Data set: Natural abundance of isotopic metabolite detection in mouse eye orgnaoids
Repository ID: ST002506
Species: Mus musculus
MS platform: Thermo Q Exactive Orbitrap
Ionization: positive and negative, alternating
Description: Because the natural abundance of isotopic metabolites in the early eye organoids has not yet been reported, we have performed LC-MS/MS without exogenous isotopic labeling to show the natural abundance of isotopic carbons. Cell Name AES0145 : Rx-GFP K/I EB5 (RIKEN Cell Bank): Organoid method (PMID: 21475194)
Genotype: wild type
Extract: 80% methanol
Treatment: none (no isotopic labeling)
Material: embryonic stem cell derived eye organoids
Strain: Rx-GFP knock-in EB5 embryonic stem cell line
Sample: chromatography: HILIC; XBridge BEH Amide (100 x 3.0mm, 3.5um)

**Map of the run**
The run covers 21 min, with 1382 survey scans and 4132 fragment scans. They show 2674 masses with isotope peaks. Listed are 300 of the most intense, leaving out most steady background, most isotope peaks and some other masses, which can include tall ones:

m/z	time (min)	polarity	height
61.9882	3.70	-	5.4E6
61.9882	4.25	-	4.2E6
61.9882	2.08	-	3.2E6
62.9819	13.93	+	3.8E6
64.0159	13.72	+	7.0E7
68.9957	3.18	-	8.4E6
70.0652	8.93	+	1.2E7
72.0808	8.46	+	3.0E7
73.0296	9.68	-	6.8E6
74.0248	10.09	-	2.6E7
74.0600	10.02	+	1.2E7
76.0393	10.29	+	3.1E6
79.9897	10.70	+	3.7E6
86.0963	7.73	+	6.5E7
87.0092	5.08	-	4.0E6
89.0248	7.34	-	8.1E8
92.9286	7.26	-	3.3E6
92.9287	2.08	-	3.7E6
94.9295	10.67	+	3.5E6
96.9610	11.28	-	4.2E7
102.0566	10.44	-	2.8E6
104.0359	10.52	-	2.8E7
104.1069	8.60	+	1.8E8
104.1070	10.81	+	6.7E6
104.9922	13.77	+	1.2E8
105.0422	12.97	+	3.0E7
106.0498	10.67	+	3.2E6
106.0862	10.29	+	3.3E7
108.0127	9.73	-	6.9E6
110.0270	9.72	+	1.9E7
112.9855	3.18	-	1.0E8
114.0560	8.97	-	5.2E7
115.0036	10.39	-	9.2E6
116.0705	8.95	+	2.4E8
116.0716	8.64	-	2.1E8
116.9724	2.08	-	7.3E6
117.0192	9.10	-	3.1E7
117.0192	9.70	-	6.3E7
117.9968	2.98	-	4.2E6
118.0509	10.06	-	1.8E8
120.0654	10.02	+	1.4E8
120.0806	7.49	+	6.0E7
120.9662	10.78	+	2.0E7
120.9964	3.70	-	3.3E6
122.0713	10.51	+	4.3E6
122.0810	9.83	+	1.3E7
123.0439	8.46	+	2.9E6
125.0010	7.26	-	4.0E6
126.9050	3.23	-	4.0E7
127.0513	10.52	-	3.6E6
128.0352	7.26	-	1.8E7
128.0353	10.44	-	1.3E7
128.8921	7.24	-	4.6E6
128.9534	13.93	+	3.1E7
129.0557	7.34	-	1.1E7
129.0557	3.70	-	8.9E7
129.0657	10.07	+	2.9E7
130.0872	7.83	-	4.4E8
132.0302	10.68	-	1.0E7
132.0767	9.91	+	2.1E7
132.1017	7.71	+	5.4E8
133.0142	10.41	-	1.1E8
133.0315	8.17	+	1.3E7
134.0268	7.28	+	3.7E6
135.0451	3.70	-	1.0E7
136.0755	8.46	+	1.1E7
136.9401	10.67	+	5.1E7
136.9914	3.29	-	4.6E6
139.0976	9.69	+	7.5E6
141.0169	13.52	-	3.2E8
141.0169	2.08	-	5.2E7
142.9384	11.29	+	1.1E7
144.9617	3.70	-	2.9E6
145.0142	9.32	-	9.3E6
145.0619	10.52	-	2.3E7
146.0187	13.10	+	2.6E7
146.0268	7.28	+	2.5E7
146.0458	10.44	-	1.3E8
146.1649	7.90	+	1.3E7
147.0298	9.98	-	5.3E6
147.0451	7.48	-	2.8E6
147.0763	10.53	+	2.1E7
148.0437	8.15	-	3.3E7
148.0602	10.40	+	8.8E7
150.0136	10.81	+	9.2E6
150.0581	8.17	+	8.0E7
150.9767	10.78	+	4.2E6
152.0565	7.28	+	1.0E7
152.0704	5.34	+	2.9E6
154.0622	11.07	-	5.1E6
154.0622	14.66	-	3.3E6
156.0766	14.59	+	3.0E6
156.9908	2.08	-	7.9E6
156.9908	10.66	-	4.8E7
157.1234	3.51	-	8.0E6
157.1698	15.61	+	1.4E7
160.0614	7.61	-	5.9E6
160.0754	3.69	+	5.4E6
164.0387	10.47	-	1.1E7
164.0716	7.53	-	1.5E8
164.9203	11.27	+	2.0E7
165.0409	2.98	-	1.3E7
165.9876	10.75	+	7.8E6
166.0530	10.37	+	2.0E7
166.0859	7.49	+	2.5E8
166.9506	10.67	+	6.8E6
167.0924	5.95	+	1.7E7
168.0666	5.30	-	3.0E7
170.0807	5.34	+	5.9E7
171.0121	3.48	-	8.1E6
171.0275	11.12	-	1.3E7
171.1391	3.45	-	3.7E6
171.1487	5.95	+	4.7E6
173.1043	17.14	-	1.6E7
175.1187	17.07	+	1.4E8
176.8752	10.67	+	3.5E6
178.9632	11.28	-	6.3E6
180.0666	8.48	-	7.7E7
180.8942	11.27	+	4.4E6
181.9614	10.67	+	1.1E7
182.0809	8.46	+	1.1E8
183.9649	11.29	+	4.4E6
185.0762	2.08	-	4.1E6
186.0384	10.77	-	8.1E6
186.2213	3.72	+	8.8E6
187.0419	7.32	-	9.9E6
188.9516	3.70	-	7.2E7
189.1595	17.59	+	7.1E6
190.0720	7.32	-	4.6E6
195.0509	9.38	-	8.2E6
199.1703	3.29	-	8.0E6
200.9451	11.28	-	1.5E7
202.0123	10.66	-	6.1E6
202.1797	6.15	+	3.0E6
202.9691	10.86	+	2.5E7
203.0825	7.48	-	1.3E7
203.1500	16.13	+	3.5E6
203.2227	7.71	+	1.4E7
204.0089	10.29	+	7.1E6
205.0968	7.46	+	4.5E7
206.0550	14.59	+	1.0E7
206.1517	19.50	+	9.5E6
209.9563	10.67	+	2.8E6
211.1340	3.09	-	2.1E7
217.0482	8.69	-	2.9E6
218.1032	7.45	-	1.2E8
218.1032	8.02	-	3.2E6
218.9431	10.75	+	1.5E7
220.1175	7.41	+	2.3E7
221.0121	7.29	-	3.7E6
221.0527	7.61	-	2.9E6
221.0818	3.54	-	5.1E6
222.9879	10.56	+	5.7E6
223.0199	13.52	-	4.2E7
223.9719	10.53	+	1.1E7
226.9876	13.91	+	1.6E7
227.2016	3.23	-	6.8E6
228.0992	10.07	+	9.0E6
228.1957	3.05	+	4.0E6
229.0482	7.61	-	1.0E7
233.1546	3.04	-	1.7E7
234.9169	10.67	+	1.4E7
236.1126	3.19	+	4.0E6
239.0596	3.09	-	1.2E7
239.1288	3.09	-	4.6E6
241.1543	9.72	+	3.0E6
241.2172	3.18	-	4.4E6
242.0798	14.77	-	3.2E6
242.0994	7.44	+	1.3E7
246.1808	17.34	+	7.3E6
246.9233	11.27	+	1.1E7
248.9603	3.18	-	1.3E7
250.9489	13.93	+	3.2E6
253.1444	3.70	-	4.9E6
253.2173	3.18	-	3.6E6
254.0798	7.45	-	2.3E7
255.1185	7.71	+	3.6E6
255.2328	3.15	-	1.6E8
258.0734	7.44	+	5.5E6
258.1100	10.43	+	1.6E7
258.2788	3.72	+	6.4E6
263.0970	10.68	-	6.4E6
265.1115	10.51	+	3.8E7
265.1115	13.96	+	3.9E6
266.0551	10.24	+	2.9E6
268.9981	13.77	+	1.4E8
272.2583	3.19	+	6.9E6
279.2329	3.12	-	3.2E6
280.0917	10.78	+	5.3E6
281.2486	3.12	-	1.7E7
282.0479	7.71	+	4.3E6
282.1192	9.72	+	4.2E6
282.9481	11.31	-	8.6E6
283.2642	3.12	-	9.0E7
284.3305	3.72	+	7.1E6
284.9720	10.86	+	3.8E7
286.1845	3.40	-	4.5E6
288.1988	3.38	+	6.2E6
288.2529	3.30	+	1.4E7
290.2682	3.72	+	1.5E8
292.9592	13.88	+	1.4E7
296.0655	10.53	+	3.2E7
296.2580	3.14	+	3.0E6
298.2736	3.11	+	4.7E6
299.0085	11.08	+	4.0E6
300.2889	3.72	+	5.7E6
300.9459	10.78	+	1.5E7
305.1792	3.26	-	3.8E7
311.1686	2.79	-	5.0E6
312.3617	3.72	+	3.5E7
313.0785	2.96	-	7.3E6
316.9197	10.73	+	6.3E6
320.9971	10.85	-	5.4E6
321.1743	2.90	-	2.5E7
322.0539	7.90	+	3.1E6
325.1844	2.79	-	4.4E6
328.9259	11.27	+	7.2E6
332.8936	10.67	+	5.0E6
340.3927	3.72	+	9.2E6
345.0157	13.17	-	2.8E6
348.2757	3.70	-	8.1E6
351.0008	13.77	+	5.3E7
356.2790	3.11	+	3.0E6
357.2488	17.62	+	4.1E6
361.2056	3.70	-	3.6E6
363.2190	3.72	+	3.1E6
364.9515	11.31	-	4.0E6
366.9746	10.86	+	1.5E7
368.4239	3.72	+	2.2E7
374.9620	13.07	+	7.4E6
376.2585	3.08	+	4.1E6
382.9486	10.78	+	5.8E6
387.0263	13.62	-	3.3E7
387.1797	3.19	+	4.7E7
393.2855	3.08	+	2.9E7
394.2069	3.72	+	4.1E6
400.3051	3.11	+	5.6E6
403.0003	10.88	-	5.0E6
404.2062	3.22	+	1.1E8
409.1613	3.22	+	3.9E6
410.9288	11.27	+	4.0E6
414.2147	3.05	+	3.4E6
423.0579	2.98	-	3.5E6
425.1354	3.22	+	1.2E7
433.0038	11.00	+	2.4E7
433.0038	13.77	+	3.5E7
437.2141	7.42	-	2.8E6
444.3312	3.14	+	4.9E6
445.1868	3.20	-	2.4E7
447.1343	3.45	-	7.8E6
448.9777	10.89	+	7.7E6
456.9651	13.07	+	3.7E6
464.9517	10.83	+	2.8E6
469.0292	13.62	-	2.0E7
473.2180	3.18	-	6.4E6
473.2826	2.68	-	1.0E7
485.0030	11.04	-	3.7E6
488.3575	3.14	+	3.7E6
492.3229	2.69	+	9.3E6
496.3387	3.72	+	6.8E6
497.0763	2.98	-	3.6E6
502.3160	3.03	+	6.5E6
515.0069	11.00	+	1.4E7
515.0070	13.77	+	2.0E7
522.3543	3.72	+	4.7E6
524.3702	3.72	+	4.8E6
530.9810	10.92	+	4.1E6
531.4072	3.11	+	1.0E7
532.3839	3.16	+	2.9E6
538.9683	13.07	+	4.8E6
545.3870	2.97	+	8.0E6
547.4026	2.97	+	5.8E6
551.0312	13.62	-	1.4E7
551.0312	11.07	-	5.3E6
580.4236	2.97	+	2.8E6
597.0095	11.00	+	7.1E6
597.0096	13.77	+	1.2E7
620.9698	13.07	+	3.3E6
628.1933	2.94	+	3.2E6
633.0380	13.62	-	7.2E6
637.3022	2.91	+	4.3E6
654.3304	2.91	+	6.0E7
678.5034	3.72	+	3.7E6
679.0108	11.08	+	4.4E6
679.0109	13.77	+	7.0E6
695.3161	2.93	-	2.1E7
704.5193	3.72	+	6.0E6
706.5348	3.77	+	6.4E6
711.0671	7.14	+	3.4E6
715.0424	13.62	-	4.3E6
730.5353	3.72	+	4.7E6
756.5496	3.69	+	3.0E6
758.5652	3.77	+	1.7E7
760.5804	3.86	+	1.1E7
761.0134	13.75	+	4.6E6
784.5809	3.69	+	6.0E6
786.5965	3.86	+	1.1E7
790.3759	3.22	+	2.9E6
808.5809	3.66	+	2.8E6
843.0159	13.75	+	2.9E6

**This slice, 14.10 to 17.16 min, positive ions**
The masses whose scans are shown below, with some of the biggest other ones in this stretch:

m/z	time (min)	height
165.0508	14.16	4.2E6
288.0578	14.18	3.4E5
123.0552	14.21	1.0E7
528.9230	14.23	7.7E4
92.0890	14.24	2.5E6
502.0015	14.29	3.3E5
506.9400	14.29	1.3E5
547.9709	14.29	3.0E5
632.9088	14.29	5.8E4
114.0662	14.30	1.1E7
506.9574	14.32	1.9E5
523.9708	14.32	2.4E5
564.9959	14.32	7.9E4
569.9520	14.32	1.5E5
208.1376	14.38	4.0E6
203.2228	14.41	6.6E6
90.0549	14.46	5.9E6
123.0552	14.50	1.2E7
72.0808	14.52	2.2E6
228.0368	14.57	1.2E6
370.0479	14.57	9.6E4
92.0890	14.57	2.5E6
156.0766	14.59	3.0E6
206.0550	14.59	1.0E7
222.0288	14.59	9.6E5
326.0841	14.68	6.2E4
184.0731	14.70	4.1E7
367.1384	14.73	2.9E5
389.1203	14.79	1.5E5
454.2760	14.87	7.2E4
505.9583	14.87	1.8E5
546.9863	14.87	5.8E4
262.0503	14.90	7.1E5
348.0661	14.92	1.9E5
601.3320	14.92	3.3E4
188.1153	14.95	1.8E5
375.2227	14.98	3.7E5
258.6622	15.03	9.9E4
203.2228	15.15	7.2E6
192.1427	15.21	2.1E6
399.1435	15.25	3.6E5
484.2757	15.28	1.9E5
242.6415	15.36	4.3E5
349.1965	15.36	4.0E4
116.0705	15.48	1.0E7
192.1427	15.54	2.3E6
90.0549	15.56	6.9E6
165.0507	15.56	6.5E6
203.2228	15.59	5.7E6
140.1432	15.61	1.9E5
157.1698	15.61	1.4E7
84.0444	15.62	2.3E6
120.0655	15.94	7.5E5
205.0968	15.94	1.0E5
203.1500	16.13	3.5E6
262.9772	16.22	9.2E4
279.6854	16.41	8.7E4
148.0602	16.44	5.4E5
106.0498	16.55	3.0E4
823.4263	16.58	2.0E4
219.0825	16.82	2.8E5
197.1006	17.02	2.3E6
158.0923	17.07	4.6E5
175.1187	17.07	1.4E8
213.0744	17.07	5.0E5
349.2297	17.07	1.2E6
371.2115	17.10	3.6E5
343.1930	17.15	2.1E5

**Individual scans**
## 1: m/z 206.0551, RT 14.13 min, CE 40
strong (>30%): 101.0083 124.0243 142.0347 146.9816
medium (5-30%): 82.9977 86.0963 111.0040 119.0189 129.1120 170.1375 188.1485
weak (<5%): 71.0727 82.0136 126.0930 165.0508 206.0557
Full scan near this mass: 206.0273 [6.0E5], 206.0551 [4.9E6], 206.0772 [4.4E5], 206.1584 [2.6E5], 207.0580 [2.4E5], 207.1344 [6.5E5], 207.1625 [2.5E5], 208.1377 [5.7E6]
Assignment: Ion formula probably C5H14NNaO4P+. Some main peaks are unassigned, so the spectrum may be mixed.

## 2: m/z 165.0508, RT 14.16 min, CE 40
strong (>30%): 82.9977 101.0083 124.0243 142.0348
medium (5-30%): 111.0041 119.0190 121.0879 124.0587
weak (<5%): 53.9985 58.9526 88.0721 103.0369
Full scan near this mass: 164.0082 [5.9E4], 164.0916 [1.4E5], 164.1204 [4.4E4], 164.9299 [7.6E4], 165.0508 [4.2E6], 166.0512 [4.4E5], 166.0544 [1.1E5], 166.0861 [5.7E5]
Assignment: Reads as magnesium adduct ion (MgC6H9N2O2+).

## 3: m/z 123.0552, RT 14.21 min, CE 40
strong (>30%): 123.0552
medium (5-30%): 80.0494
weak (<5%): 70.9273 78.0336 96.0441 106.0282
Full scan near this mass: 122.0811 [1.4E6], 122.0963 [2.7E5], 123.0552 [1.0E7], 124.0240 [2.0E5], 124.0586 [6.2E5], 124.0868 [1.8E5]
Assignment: Tentatively Nicotinamide, NC(=O)c1cccnc1 (C6H6N2O, [M+H]+).
Fragment ions: m/z 78.0336 C5H4N+ loss of CH3NO | m/z 80.0494 C5H6N+ loss of HNCO | m/z 96.0441 C5H6NO+ loss of HCN | m/z 106.0282 C6H4NO+ loss of NH3 | m/z 123.0552 C6H7N2O+ (precursor)
Possible structures for C6H6N2O [M+H]+ (probability): Nicotinamide, NC(=O)c1cccnc1 (61%) | other (39%)

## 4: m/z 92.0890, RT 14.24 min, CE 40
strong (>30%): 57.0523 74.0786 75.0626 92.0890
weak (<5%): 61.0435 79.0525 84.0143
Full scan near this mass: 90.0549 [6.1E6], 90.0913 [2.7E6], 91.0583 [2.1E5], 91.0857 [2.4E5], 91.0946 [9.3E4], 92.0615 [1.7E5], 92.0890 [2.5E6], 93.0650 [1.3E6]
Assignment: Neutral losses: NH3 to 75.0626, H2O to 74.0786, H2O + NH3 to 57.0523.

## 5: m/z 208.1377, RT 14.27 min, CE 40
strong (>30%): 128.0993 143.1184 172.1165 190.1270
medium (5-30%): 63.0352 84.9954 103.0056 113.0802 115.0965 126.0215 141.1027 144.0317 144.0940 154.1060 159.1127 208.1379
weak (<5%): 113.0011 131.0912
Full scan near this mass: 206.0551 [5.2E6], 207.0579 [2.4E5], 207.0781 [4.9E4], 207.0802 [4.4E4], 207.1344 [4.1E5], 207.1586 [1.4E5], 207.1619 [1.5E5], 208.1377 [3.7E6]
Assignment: Neutral losses: H2O to 190.1270, 2 H2O to 172.1165, 3 H2O to 154.1060.

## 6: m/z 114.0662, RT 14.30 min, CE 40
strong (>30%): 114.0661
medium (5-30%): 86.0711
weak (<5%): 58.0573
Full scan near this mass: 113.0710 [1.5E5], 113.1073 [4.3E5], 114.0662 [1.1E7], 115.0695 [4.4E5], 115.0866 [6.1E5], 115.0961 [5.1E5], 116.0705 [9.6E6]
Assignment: C4H8N3O+; most likely C4H7N3O as [M+H]+. No structure assigned. A better scan would help confirm this.
Fragment ions: m/z 86.0711 C3H8N3+ loss of CO | m/z 114.0661 C4H8N3O+ (precursor)
Possible structures for C4H7N3O [M+H]+ (probability): Creatinine, CN1CC(=O)NC1=N (10%) | other (90%)

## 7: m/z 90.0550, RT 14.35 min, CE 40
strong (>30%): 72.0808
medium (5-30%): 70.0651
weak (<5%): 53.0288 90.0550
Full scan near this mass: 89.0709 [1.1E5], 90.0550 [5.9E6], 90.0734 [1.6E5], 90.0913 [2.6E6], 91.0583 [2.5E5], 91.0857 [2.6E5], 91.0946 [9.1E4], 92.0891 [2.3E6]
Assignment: The ion is C3H8NO2+. Some main peaks are unassigned, so the spectrum may be mixed.

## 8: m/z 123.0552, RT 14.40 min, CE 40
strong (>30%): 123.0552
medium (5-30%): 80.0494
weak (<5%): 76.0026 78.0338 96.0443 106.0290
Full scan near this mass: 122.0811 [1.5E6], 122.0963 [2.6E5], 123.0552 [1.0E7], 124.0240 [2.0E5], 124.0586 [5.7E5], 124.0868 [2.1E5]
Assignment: Tentatively Nicotinamide, NC(=O)c1cccnc1 (C6H6N2O, [M+H]+). Likely class: Pyridines and derivatives.
Fragment ions: m/z 78.0338 C5H4N+ loss of CH3NO | m/z 80.0494 C5H6N+ loss of HNCO | m/z 96.0443 C5H6NO+ loss of HCN | m/z 106.0290 C6H4NO+ loss of NH3 | m/z 123.0552 C6H7N2O+ (precursor)
Possible structures for C6H6N2O [M+H]+ (probability): Nicotinamide, NC(=O)c1cccnc1 (61%) | other (39%)

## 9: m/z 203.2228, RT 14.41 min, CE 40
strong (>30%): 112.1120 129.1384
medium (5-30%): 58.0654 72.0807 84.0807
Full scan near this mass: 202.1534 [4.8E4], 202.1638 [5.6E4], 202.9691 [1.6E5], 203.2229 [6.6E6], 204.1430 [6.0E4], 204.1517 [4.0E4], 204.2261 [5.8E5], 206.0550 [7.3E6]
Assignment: The ion is C10H27N4+. Some main peaks are unassigned, so the spectrum may be mixed.

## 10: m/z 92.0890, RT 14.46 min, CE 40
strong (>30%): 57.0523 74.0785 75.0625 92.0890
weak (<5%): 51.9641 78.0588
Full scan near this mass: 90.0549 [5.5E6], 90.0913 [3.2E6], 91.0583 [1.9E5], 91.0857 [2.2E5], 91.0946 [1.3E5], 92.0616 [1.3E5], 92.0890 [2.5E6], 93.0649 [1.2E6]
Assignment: Neutral losses: NH3 to 75.0625, H2O to 74.0785, H2O + NH3 to 57.0523.

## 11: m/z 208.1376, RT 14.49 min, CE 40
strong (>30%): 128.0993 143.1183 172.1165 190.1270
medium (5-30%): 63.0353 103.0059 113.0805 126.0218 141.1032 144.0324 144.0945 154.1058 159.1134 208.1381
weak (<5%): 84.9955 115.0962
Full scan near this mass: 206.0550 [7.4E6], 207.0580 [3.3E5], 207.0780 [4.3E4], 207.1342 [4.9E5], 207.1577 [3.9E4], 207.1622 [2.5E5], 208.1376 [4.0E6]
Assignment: Neutral losses: H2O to 190.1270, 2 H2O to 172.1165, 3 H2O to 154.1058.

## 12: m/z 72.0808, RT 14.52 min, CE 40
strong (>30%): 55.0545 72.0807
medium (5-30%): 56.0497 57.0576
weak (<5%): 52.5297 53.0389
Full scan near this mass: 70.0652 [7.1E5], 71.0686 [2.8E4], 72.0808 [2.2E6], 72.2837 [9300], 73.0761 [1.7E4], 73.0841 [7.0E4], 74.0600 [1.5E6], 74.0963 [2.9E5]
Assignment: The ion is C4H10N+.
Fragment ions: m/z 55.0545 C4H7+ loss of NH3 | m/z 56.0497 C3H6N+ loss of CH4 | m/z 72.0807 C4H10N+ (precursor)

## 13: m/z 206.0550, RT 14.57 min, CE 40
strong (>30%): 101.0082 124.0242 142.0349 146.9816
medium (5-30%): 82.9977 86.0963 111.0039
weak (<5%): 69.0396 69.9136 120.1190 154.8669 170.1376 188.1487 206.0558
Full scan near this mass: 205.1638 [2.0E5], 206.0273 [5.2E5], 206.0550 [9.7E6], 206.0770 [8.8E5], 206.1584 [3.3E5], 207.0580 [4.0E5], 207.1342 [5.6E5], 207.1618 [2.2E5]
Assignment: Ion formula probably C5H14NNaO4P+. Some main peaks are unassigned, so the spectrum may be mixed.

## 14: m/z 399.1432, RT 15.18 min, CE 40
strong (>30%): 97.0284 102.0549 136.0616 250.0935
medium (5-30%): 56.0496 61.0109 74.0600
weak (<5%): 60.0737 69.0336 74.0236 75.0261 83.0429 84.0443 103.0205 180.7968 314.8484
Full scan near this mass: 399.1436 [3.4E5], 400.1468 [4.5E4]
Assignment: [M+H]+, C15H22N6O5S, C[S+](CCC(N)C(=O)[O-])CC1OC(n2cnc3c(N)ncnc32)C(O)C1O, S-adenosyl-L-methionine [level 2] Stereochemistry is not determined.
Fragment ions: m/z 56.0496 C3H6N+ | m/z 61.0109 C2H5S+ | m/z 69.0336 C4H5O+ | m/z 74.0236 C2H4NO2+ | m/z 74.0600 C3H8NO+ | m/z 75.0261 C3H7S+ | m/z 84.0443 C4H6NO+ | m/z 97.0284 C5H5O2+ | m/z 102.0549 C4H8NO2+ | m/z 103.0205 C4H7OS+ | m/z 136.0616 C5H6N5+ protonated adenine | m/z 250.0935 C10H12N5O3+ (*CC1OC(n2cnc3c(N)ncnc32)C(O)C1O)

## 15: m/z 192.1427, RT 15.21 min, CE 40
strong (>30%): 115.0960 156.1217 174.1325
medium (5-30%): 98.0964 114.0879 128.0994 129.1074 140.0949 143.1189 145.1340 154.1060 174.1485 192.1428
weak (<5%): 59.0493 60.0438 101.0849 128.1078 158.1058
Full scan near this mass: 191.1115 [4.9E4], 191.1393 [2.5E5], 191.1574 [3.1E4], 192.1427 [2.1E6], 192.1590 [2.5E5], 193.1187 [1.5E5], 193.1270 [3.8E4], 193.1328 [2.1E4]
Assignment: Neutral losses: H2O to 174.1325, 2 H2O to 156.1217.

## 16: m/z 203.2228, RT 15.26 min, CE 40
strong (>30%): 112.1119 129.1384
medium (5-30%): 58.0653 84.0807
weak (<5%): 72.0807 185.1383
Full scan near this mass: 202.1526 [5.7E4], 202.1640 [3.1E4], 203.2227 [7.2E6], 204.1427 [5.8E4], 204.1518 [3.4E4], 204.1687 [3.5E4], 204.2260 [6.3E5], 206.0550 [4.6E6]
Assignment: The ion is C10H27N4+. Some main peaks are unassigned, so the spectrum may be mixed.

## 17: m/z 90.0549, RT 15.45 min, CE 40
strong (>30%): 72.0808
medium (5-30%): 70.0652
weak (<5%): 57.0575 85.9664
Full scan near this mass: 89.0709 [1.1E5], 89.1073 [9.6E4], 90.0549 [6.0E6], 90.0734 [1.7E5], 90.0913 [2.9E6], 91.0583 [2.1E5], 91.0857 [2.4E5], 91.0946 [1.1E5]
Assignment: Ion formula probably C3H8NO2+. Some main peaks are unassigned, so the spectrum may be mixed.

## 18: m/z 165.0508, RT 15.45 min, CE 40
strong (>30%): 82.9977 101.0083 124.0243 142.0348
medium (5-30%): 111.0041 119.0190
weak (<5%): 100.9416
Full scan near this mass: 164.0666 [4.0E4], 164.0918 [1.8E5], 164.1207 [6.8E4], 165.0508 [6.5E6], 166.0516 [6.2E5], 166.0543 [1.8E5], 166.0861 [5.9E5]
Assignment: Reads as magnesium adduct ion (MgC6H9N2O2+).

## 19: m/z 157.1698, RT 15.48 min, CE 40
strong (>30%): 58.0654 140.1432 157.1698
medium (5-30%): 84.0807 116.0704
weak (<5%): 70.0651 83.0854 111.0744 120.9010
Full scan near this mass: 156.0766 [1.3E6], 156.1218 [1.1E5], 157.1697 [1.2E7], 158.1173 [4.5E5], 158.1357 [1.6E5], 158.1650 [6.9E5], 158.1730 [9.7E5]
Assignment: Tentatively 4-Amino-2,2,6,6-tetramethylpyridine, CC1(C)CC(N)CC(C)(C)N1 (C9H20N2, [M+H]+).
Fragment ions: m/z 58.0654 C3H8N+ loss of C6H13N | m/z 70.0651 C4H8N+ loss of C5H13N | m/z 84.0807 C5H10N+ loss of C4H11N | m/z 140.1432 C9H18N+ loss of NH3 | m/z 157.1698 C9H21N2+ (precursor)
Possible structures for C9H20N2 [M+H]+ (probability): 4-Amino-2,2,6,6-tetramethylpyridine, CC1(C)CC(N)CC(C)(C)N1 (52%) | other (48%)

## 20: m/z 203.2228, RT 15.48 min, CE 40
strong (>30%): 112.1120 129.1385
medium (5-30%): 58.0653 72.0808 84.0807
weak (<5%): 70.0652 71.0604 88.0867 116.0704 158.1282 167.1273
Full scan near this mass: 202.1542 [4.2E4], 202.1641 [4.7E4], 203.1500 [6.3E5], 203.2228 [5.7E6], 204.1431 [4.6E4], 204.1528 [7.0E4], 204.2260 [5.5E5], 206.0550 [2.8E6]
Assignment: The ion is C10H27N4+. Some main peaks are unassigned, so the spectrum may be mixed.

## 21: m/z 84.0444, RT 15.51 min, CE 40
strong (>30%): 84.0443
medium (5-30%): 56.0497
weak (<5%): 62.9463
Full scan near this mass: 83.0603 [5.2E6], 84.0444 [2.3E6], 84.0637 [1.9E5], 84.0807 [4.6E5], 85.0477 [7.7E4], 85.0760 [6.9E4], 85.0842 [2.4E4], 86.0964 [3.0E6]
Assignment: The ion is C4H6NO+. A better scan would help confirm this.
Fragment ions: m/z 56.0497 C3H6N+ loss of CO | m/z 84.0443 C4H6NO+ (precursor)
Possible structures for C4H5NO [M+H]+ (probability): 3-methylideneazetidin-2-one, C=C1CNC1=O (6%) | 3-ethenylaziridin-2-one, C=CC1NC1=O (3%) | allyl isocyanate, C=CCN=C=O (3%) | other (88%)

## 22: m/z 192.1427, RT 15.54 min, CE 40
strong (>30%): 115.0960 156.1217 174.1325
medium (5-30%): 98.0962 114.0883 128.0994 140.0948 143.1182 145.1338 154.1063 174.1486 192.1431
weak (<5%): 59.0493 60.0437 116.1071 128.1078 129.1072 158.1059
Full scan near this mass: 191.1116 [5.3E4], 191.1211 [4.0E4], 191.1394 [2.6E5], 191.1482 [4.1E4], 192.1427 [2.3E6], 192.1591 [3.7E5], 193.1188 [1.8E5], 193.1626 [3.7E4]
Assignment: Neutral losses: H2O to 174.1325, 2 H2O to 156.1217.

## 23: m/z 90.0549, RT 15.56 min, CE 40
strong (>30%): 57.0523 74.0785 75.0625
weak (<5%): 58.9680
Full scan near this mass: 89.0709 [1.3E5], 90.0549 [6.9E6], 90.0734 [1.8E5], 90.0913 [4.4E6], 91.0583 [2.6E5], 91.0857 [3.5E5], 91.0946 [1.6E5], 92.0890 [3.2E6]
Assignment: Ion formula probably C3H8NO2+. Some main peaks are unassigned, so the spectrum may be mixed.

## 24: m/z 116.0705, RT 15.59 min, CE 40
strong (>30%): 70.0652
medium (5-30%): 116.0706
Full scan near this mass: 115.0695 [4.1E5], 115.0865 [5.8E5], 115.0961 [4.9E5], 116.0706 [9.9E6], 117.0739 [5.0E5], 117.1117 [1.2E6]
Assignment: Likely Proline, O=C(O)C1CCCN1 (C5H9NO2, [M+H]+). A better scan would help confirm this.
Fragment ions: m/z 70.0652 C4H8N+ pyrrolinium (proline/pyrrolidine immonium) | m/z 116.0706 C5H10NO2+ (precursor)
Possible structures for C5H9NO2 [M+H]+ (probability): Proline, O=C(O)C1CCCN1 (89%) | other (11%)

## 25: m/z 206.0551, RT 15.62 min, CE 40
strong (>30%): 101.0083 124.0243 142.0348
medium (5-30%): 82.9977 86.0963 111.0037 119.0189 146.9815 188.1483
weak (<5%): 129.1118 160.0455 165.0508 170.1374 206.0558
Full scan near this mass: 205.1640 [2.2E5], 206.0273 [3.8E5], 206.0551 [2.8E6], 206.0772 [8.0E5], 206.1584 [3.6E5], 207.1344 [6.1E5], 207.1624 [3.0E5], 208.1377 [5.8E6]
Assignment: Ion formula probably C5H14NNaO4P+. Some main peaks are unassigned, so the spectrum may be mixed.

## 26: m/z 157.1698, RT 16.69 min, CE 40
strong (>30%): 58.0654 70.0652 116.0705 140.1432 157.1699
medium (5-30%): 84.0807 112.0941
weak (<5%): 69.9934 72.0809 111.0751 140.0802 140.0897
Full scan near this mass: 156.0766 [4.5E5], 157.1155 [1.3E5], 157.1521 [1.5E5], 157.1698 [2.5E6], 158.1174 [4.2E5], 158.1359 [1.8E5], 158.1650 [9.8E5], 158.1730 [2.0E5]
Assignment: Tentatively 4-Amino-2,2,6,6-tetramethylpyridine, CC1(C)CC(N)CC(C)(C)N1 (C9H20N2, [M+H]+).
Fragment ions: m/z 58.0654 C3H8N+ loss of C6H13N | m/z 70.0652 C4H8N+ loss of C5H13N | m/z 84.0807 C5H10N+ loss of C4H11N | m/z 140.1432 C9H18N+ loss of NH3 | m/z 157.1699 C9H21N2+ (precursor)
Possible structures for C9H20N2 [M+H]+ (probability): 4-Amino-2,2,6,6-tetramethylpyridine, CC1(C)CC(N)CC(C)(C)N1 (51%) | other (49%)

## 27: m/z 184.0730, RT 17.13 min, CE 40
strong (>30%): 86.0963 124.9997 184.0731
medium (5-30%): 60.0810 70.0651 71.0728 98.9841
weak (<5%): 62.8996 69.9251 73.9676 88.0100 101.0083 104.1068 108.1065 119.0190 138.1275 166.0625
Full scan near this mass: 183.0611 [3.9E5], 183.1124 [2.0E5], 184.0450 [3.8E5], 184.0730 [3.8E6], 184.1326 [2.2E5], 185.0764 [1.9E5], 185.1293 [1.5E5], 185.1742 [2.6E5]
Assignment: The ion is C5H15NO4P+.
Fragment ions: m/z 60.0810 C3H10N+ | m/z 70.0651 C4H8N+ | m/z 86.0963 C5H12N+ loss of H3PO4 | m/z 98.9841 H4O4P+ loss of C5H11N | m/z 124.9997 C2H6O4P+ loss of C3H9N | m/z 184.0731 C5H15NO4P+ (precursor)

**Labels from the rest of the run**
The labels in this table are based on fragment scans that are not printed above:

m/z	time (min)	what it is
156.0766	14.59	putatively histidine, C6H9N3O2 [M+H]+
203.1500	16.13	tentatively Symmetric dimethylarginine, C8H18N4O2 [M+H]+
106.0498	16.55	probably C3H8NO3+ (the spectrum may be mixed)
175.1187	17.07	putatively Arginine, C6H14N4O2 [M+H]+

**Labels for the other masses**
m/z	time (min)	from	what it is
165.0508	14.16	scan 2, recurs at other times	probably a magnesium adduct ion (perhaps background, or a peak's tail)
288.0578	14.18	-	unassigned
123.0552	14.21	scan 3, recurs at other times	tentatively Nicotinamide, C6H6N2O [M+H]+ (perhaps background, or a peak's tail)
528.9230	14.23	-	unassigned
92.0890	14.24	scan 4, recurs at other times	unassigned (perhaps background, or a peak's tail)
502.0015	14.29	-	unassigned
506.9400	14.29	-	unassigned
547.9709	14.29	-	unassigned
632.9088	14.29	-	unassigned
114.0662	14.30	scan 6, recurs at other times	probably C4H7N3O [M+H]+ (perhaps background, or a peak's tail)
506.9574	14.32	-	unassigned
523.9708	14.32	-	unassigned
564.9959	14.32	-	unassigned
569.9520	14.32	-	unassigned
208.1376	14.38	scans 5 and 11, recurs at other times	unassigned (perhaps background, or a peak's tail)
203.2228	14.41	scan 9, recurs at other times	probably C10H27N4+ (the spectrum may be mixed) (perhaps background, or a peak's tail)
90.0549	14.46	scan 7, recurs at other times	probably C3H8NO2+ (the spectrum may be mixed) (perhaps background, or a peak's tail)
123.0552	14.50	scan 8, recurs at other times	tentatively Nicotinamide, C6H6N2O [M+H]+ (perhaps background, or a peak's tail)
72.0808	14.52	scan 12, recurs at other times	C4H10N+ (perhaps background, or a peak's tail)
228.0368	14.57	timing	probably [M+2Na-H]+ of the molecule that gives 206.0550 (tentatively C5H14NO4P)
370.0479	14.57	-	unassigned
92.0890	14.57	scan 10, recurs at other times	unassigned (perhaps background, or a peak's tail)
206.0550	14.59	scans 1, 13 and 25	tentatively C5H14NNaO4P+ (the spectrum may be mixed), which with 222.0288 and 228.0368 fits [M+Na]+ of C5H14NO4P
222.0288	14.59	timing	probably [M+K]+ of the molecule that gives 206.0550 (tentatively C5H14NO4P)
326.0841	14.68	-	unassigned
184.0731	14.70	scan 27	C5H15NO4P+, which with 367.1384 and 389.1203 fits [M+H]+ of C5H14NO4P
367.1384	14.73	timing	probably [2M+H]+ of the molecule that gives 184.0731 (C5H14NO4P)
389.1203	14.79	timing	probably [2M+Na]+ of the molecule that gives 184.0731 (C5H14NO4P)
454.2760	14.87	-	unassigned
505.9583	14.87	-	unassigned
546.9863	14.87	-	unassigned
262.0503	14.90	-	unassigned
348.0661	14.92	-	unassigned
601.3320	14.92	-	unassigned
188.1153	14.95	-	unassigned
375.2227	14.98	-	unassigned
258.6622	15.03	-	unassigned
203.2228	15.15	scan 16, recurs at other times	probably C10H27N4+ (the spectrum may be mixed) (perhaps background, or a peak's tail)
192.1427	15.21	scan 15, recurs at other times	unassigned (perhaps background, or a peak's tail)
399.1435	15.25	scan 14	putatively S-adenosyl-L-methionine, C15H22N6O5S [M+H]+
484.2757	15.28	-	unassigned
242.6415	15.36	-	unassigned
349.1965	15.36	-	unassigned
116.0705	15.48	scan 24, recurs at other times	likely Proline, C5H9NO2 [M+H]+ (perhaps background, or a peak's tail)
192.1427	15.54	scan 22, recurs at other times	unassigned (perhaps background, or a peak's tail)
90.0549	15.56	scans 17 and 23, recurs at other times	tentatively C3H8NO2+ (the spectrum may be mixed) (perhaps background, or a peak's tail)
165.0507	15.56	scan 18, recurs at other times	probably a magnesium adduct ion (perhaps background, or a peak's tail)
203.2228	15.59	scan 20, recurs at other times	probably C10H27N4+ (the spectrum may be mixed) (perhaps background, or a peak's tail)
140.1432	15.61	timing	probably [M+H-NH3]+ of the molecule that gives 157.1698 (tentatively 4-Amino-2,2,6,6-tetramethylpyridine), usually a lab contaminant
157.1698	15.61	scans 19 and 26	tentatively 4-Amino-2,2,6,6-tetramethylpyridine, C9H20N2 [M+H]+, usually a lab contaminant
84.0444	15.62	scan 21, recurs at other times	probably C4H6NO+ (perhaps background, or a peak's tail)
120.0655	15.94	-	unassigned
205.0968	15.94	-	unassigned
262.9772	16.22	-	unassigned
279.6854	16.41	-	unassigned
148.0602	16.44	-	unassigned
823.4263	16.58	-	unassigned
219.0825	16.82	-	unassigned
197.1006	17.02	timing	probably [M+Na]+ of the molecule that gives 175.1187 (putatively Arginine)
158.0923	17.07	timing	probably [M+H-NH3]+ of the molecule that gives 175.1187 (putatively Arginine)
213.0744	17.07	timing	probably [M+K]+ of the molecule that gives 175.1187 (putatively Arginine)
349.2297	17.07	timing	probably [2M+H]+ of the molecule that gives 175.1187 (putatively Arginine)
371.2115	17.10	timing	probably [2M+Na]+ of the molecule that gives 175.1187 (putatively Arginine)
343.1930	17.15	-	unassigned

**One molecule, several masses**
- At 14.59 min, 3 masses probably come from one molecule, C5H14NO4P: 206.0550 [M+Na]+, 222.0288 [M+K]+ and 228.0368 [M+2Na-H]+.
- At 14.70 min, 3 masses probably come from one molecule, C5H14NO4P: 184.0731 [M+H]+, 367.1384 [2M+H]+ and 389.1203 [2M+Na]+.
- At 15.61 min, 2 masses probably come from one molecule, tentatively 4-Amino-2,2,6,6-tetramethylpyridine (C9H20N2), usually a lab contaminant: 157.1698 [M+H]+ and 140.1432 [M+H-NH3]+.
- At 17.07 min, 6 masses probably come from one molecule, putatively Arginine (C6H14N4O2): 175.1187 [M+H]+, 197.1006 [M+Na]+, 213.0744 [M+K]+, 349.2297 [2M+H]+, 371.2115 [2M+Na]+ and 158.0923 [M+H-NH3]+.